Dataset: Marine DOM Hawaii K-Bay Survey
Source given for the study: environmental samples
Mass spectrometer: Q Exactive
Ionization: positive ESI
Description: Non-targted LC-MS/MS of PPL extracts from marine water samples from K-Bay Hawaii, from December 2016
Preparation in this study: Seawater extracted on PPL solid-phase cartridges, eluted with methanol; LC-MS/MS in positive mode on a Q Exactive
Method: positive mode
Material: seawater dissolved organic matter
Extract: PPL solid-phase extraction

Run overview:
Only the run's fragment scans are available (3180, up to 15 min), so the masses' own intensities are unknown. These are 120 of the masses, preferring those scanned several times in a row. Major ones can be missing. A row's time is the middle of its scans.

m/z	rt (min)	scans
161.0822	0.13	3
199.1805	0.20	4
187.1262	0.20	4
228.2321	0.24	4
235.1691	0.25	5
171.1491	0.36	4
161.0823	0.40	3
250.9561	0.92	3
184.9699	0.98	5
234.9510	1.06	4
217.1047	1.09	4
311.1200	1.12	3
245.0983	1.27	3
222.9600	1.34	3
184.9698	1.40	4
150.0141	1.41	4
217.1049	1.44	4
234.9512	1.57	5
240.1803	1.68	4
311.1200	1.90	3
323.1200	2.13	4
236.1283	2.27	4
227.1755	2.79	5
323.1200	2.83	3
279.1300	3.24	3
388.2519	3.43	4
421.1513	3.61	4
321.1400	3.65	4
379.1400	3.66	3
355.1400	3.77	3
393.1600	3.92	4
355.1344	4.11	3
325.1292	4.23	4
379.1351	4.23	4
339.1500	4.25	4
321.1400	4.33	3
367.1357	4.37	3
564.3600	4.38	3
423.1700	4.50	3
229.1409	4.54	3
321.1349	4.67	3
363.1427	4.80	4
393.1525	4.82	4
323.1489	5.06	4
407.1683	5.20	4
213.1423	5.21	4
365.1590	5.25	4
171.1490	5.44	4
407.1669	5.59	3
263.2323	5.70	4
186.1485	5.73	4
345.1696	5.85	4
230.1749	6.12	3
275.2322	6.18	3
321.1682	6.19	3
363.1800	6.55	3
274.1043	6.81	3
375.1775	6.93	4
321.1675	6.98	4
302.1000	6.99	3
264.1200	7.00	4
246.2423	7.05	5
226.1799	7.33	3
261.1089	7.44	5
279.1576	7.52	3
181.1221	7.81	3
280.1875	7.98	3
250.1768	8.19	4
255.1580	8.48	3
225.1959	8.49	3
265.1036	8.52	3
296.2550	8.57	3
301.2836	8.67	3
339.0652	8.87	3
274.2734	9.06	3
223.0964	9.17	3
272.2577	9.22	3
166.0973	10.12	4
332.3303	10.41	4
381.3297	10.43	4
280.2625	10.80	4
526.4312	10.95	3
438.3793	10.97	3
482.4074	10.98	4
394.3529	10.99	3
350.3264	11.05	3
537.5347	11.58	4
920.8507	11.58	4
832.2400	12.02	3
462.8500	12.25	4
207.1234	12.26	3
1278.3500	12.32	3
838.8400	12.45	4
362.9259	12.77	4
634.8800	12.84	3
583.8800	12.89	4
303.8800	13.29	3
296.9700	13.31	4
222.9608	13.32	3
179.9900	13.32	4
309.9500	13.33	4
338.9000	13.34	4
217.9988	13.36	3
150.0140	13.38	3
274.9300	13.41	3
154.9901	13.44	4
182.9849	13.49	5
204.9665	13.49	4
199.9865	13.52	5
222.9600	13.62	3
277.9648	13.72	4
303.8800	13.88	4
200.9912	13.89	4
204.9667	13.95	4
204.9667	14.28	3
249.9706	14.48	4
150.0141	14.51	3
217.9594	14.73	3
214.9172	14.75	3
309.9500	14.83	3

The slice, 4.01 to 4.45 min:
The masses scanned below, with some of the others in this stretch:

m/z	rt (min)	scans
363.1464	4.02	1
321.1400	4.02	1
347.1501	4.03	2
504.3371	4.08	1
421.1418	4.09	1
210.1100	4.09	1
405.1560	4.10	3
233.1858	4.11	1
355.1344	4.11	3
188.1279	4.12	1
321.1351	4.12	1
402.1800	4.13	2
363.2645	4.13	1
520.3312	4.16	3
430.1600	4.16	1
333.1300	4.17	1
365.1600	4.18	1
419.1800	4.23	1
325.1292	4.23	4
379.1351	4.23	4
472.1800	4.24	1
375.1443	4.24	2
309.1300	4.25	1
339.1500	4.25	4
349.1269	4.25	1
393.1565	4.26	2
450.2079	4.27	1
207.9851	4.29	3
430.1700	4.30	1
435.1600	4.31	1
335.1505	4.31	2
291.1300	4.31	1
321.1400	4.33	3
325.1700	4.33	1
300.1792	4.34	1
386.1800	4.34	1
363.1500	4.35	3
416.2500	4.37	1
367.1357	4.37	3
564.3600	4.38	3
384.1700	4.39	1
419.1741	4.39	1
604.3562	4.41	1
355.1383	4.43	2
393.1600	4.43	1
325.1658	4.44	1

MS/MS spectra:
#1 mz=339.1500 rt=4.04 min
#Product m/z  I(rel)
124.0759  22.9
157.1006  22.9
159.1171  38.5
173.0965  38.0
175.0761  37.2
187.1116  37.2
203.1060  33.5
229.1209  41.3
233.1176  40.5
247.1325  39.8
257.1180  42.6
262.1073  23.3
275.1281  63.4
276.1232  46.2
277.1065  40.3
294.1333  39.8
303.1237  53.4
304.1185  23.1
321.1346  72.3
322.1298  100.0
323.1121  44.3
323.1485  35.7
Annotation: Fragments with one fitting formula: 159.1171 C12H15+, 157.1006 C12H13+, 124.0759 C7H10NO+.

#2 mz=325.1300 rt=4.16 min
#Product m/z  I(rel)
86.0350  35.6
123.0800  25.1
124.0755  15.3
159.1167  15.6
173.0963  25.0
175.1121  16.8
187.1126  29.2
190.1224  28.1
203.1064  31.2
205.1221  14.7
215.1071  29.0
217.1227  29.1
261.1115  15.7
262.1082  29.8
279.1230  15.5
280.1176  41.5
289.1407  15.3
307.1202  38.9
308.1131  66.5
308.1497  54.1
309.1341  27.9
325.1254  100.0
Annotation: Mass differences fit H2O to 307.1202. Fragments with one fitting formula: 159.1167 C12H15+.

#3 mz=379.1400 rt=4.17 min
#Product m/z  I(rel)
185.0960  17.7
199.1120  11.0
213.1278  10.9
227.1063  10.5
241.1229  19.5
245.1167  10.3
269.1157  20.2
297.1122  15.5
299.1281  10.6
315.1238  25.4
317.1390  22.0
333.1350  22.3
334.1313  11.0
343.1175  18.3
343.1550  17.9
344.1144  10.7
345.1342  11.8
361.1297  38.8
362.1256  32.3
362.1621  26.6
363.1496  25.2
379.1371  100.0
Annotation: Tentative composition C19H23O8+. This scan alone may not settle the call.
Peak formulas, by exact mass: 185.0960 C13H13O+ (loss of C6H10O7) | 199.1120 C14H15O+ (loss of C5H8O7) | 213.1278 C15H17O+ (loss of C4H6O7) | 227.1063 C15H15O2+ (loss of C4H8O6) | 241.1229 C16H17O2+ (loss of C3H6O6) | 245.1167 C15H17O3+ (loss of C4H6O5) | 297.1122 C18H17O4+ | 299.1281 C18H19O4+ (loss of CH4O4) | 315.1238 C18H19O5+ (loss of CH2O2 + H2O) | 317.1390 C18H21O5+ (loss of CH2O3) | 333.1350 C18H21O6+ (loss of CH2O2) | 343.1175 C19H19O6+ (loss of 2 H2O) | 361.1297 C19H21O7+ (loss of H2O) | 379.1371 C19H23O8+ (precursor)

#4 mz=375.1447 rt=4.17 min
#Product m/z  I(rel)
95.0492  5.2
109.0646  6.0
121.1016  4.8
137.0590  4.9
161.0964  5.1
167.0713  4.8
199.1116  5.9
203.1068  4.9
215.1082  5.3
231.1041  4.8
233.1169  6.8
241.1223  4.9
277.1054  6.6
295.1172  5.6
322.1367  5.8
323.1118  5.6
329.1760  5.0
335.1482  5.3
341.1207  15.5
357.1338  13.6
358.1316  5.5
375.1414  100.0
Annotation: Mass differences fit H2O to 357.1338. Fragments with one fitting formula: 121.1016 C9H13+, 95.0492 C6H7O+.

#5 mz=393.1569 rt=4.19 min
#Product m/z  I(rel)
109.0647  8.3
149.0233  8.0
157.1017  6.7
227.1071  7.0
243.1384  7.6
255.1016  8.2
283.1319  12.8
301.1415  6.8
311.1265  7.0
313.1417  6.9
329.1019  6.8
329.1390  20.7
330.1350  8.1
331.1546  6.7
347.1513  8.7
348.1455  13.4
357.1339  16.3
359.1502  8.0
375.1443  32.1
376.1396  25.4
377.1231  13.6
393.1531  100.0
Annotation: Mass differences fit CH2O2 to 347.1513. Fragments with one fitting formula: 157.1017 C12H13+, 109.0647 C7H9O+.

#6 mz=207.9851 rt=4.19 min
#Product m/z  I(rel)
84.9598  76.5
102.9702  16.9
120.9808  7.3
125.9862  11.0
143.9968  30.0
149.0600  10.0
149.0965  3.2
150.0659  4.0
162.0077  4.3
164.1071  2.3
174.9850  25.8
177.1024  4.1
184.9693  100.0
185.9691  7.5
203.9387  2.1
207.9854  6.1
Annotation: Reads as inorganic or metal-containing ion.

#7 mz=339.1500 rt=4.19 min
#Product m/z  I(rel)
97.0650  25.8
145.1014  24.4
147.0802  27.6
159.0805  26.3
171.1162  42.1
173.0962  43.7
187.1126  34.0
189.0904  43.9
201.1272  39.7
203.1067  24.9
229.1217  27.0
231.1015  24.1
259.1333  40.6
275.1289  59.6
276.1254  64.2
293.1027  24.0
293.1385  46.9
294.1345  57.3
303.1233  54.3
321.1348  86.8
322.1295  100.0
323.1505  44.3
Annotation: Fragments with one fitting formula: 171.1162 C13H15+, 145.1014 C11H13+, 97.0650 C6H9O+.

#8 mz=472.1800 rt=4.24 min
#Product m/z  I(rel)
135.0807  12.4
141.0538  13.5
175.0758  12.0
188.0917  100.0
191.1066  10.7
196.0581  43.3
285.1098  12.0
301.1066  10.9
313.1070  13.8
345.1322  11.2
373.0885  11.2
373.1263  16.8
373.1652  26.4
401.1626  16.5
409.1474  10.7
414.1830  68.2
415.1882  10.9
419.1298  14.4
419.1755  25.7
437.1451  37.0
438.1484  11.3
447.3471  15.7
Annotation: Tentative composition C21H30NO11+. This scan alone may not settle the call.
Peak formulas, by exact mass: 135.0807 C9H11O+ | 141.0538 C7H9O3+ | 175.0758 C11H11O2+ | 188.0917 C8H14NO4+ | 191.1066 C12H15O2+ | 313.1070 C18H17O5+ | 345.1322 C19H21O6+ | 373.1263 C20H21O7+ | 409.1474 C20H25O9+ (loss of CH5NO2) | 437.1451 C21H25O10+ (loss of H2O + NH3)

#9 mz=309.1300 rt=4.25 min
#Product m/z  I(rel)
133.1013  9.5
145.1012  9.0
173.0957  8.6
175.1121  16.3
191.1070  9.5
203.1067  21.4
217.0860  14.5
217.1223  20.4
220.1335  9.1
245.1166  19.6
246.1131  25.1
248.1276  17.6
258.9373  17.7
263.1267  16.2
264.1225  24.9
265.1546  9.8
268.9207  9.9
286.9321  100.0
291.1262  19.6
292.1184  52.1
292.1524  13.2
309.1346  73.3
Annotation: Tentative composition C16H21O6+. Much of the strong signal is not assigned to this ion.

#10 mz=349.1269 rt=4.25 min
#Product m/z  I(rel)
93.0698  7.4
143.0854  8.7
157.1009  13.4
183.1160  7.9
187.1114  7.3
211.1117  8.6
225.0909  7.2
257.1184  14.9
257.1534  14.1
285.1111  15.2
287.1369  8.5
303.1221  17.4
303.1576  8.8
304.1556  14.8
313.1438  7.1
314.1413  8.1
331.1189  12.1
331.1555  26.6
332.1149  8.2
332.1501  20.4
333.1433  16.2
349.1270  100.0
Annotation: Tentative composition C18H21O7+.
Peak formulas, by exact mass: 93.0698 C7H9+ | 143.0854 C11H11+ | 157.1009 C12H13+ (loss of C6H8O7) | 183.1160 C14H15+ (loss of C4H6O7) | 187.1114 C13H15O+ (loss of C5H6O6) | 211.1117 C15H15O+ (loss of C3H6O6) | 225.0909 C15H13O2+ (loss of C3H8O5) | 257.1184 C16H17O3+ (loss of C2H4O4) | 285.1111 C17H17O4+ (loss of CH2O2 + H2O) | 303.1221 C17H19O5+ (loss of CH2O2) | 331.1189 C18H19O6+ (loss of H2O) | 349.1270 C18H21O7+ (precursor)

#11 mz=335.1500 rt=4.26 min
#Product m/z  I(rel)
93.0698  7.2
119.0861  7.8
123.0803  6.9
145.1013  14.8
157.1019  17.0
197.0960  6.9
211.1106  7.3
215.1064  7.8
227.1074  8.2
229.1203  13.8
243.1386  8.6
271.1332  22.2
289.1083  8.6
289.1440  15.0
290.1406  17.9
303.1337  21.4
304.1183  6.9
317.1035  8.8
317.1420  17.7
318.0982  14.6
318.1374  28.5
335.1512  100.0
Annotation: Mass differences fit CH2O2 to 289.1440, C2H6O to 289.1083. Fragments with one fitting formula: 157.1019 C12H13+, 145.1013 C11H13+, 119.0861 C9H11+, 93.0698 C7H9+.

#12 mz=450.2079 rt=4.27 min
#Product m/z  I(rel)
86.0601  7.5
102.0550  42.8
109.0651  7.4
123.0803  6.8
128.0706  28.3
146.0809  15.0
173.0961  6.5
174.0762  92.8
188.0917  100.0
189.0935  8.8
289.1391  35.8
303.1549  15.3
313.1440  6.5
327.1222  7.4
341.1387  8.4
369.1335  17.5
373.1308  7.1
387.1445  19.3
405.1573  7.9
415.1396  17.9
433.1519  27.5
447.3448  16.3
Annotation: Fragments with one fitting formula: 146.0809 C6H12NO3+, 128.0706 C6H10NO2+, 109.0651 C7H9O+, 102.0550 C4H8NO2+, 86.0601 C4H8NO+.

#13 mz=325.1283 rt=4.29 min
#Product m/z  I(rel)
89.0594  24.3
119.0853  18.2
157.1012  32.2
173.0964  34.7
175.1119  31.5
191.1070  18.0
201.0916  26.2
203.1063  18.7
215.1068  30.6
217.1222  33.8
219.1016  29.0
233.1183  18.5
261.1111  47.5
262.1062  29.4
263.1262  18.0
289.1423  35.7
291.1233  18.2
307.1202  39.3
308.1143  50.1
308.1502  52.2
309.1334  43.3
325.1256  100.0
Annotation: Probably not a sample metabolite as such: calcium adduct ion, CaC13H26O5Na+.

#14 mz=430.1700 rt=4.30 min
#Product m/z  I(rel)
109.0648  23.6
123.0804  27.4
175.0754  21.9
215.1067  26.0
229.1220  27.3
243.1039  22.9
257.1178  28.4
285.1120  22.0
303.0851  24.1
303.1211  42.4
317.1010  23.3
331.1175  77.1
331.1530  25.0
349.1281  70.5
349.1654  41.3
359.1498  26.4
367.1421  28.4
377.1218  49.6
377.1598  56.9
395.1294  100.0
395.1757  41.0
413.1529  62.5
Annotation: Tentative composition C19H28NO10+.
Peak formulas, by exact mass: 109.0648 C7H9O+ | 123.0804 C8H11O+ | 175.0754 C11H11O2+ | 215.1067 C14H15O2+ | 229.1220 C15H17O2+ | 257.1178 C16H17O3+ | 285.1120 C17H17O4+ | 303.0851 C16H15O6+ | 317.1010 C17H17O6+ | 331.1175 C18H19O6+ | 349.1281 C18H21O7+ | 377.1218 C19H21O8+ (loss of 2 H2O + NH3)

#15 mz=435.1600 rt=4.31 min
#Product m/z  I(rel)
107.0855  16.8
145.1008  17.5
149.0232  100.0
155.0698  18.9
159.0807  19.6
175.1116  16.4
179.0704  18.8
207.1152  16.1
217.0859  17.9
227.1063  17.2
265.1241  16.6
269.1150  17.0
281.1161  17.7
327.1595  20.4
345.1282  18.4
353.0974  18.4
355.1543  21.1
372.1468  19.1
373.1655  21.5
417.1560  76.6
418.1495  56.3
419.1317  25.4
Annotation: Fragments with one fitting formula: 145.1008 C11H13+, 107.0855 C8H11+.

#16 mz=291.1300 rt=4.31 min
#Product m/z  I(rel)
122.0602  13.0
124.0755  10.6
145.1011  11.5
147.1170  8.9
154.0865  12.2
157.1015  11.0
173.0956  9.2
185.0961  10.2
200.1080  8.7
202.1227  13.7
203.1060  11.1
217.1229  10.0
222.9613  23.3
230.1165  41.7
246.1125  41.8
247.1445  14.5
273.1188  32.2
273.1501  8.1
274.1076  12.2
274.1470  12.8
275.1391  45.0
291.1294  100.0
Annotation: Mass differences fit H2O to 273.1188. Fragments with one fitting formula: 154.0865 C8H12NO2+, 122.0602 C7H8NO+.

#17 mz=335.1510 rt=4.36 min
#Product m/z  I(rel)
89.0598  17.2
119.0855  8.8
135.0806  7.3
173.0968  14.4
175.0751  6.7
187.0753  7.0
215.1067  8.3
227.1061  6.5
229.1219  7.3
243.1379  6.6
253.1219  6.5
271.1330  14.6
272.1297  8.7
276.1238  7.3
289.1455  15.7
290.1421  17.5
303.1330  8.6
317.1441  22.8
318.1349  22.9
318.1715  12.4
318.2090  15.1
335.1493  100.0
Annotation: Mass differences fit CH2O2 to 289.1455. Fragments with one fitting formula: 135.0806 C9H11O+, 119.0855 C9H11+, 89.0598 C4H9O2+. Possible markers: 89.0598 (polyethylene glycol unit).

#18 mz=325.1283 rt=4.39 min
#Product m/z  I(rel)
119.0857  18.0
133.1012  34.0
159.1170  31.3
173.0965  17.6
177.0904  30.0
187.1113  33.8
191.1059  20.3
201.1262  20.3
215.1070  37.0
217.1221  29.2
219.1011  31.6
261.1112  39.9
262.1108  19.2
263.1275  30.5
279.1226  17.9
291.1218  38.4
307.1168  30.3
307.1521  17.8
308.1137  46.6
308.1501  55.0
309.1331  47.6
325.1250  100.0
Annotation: Probably not a sample metabolite as such: calcium adduct ion, CaC13H23N3O4+.

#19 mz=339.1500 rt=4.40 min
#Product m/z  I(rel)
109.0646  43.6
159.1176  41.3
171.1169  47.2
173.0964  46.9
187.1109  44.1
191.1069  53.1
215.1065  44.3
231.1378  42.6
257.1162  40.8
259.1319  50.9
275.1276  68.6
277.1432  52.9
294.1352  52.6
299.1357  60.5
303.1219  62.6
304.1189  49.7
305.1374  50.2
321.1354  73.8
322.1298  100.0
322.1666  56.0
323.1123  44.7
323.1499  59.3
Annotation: Fragments with one fitting formula: 171.1169 C13H15+, 159.1176 C12H15+.

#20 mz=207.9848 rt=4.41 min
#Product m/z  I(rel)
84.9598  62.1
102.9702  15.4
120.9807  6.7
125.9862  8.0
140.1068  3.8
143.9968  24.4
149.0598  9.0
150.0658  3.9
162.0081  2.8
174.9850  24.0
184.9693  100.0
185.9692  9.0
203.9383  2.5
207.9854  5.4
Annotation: Reads as inorganic or metal-containing ion.

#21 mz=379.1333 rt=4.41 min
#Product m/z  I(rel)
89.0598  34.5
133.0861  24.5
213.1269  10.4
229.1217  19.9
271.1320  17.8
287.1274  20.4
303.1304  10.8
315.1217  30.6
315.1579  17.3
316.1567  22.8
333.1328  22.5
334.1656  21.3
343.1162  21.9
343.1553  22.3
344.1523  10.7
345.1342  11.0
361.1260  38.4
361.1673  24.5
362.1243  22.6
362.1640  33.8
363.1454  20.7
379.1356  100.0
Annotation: Fragments with one fitting formula: 133.0861 C6H13O3+, 89.0598 C4H9O2+. Possible markers: 133.0861 (polyethylene glycol unit), 89.0598 (polyethylene glycol unit).

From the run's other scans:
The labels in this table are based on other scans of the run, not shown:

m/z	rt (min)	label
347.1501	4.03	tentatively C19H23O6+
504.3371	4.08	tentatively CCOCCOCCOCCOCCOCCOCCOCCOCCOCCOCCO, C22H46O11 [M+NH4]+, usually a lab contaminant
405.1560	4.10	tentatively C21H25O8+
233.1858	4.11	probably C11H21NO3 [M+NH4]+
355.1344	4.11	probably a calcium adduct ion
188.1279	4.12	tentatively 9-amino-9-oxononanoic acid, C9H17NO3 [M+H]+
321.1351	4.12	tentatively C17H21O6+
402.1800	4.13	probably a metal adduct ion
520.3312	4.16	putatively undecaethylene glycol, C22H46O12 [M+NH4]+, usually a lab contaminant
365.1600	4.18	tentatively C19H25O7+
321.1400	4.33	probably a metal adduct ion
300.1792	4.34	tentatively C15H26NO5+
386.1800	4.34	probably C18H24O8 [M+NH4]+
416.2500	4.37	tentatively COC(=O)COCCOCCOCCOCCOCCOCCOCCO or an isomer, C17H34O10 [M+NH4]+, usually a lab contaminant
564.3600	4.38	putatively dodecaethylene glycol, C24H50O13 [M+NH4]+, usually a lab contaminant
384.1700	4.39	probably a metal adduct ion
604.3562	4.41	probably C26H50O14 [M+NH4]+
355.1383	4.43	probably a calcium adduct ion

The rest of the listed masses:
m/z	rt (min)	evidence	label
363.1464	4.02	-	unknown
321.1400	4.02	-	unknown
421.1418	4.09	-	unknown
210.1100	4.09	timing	probably [M+Na]+ of the molecule that gives 188.1279 (tentatively 9-amino-9-oxononanoic acid)
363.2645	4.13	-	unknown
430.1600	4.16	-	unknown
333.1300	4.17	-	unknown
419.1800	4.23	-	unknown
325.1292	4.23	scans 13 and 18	probably a calcium adduct ion
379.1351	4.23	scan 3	tentatively C19H23O8+
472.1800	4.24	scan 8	tentatively C21H30NO11+
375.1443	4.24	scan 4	unknown
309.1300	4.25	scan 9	tentatively C16H21O6+ (the spectrum may be mixed)
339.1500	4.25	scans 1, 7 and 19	unknown
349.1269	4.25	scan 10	tentatively C18H21O7+
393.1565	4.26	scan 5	unknown
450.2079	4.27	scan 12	unknown
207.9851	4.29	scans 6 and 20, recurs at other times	probably an inorganic or metal-containing ion (perhaps background, or a peak's tail)
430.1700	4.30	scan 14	tentatively C19H28NO10+
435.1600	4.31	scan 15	unknown
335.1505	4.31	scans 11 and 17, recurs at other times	unknown (perhaps background, or a peak's tail)
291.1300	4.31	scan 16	unknown
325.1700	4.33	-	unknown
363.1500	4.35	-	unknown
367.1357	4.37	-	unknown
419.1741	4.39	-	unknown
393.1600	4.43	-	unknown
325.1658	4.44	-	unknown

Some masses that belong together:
- At 4.12 min, 2 masses probably come from one molecule, tentatively 9-amino-9-oxononanoic acid (C9H17NO3): 188.1279 [M+H]+ and 210.1100 [M+Na]+.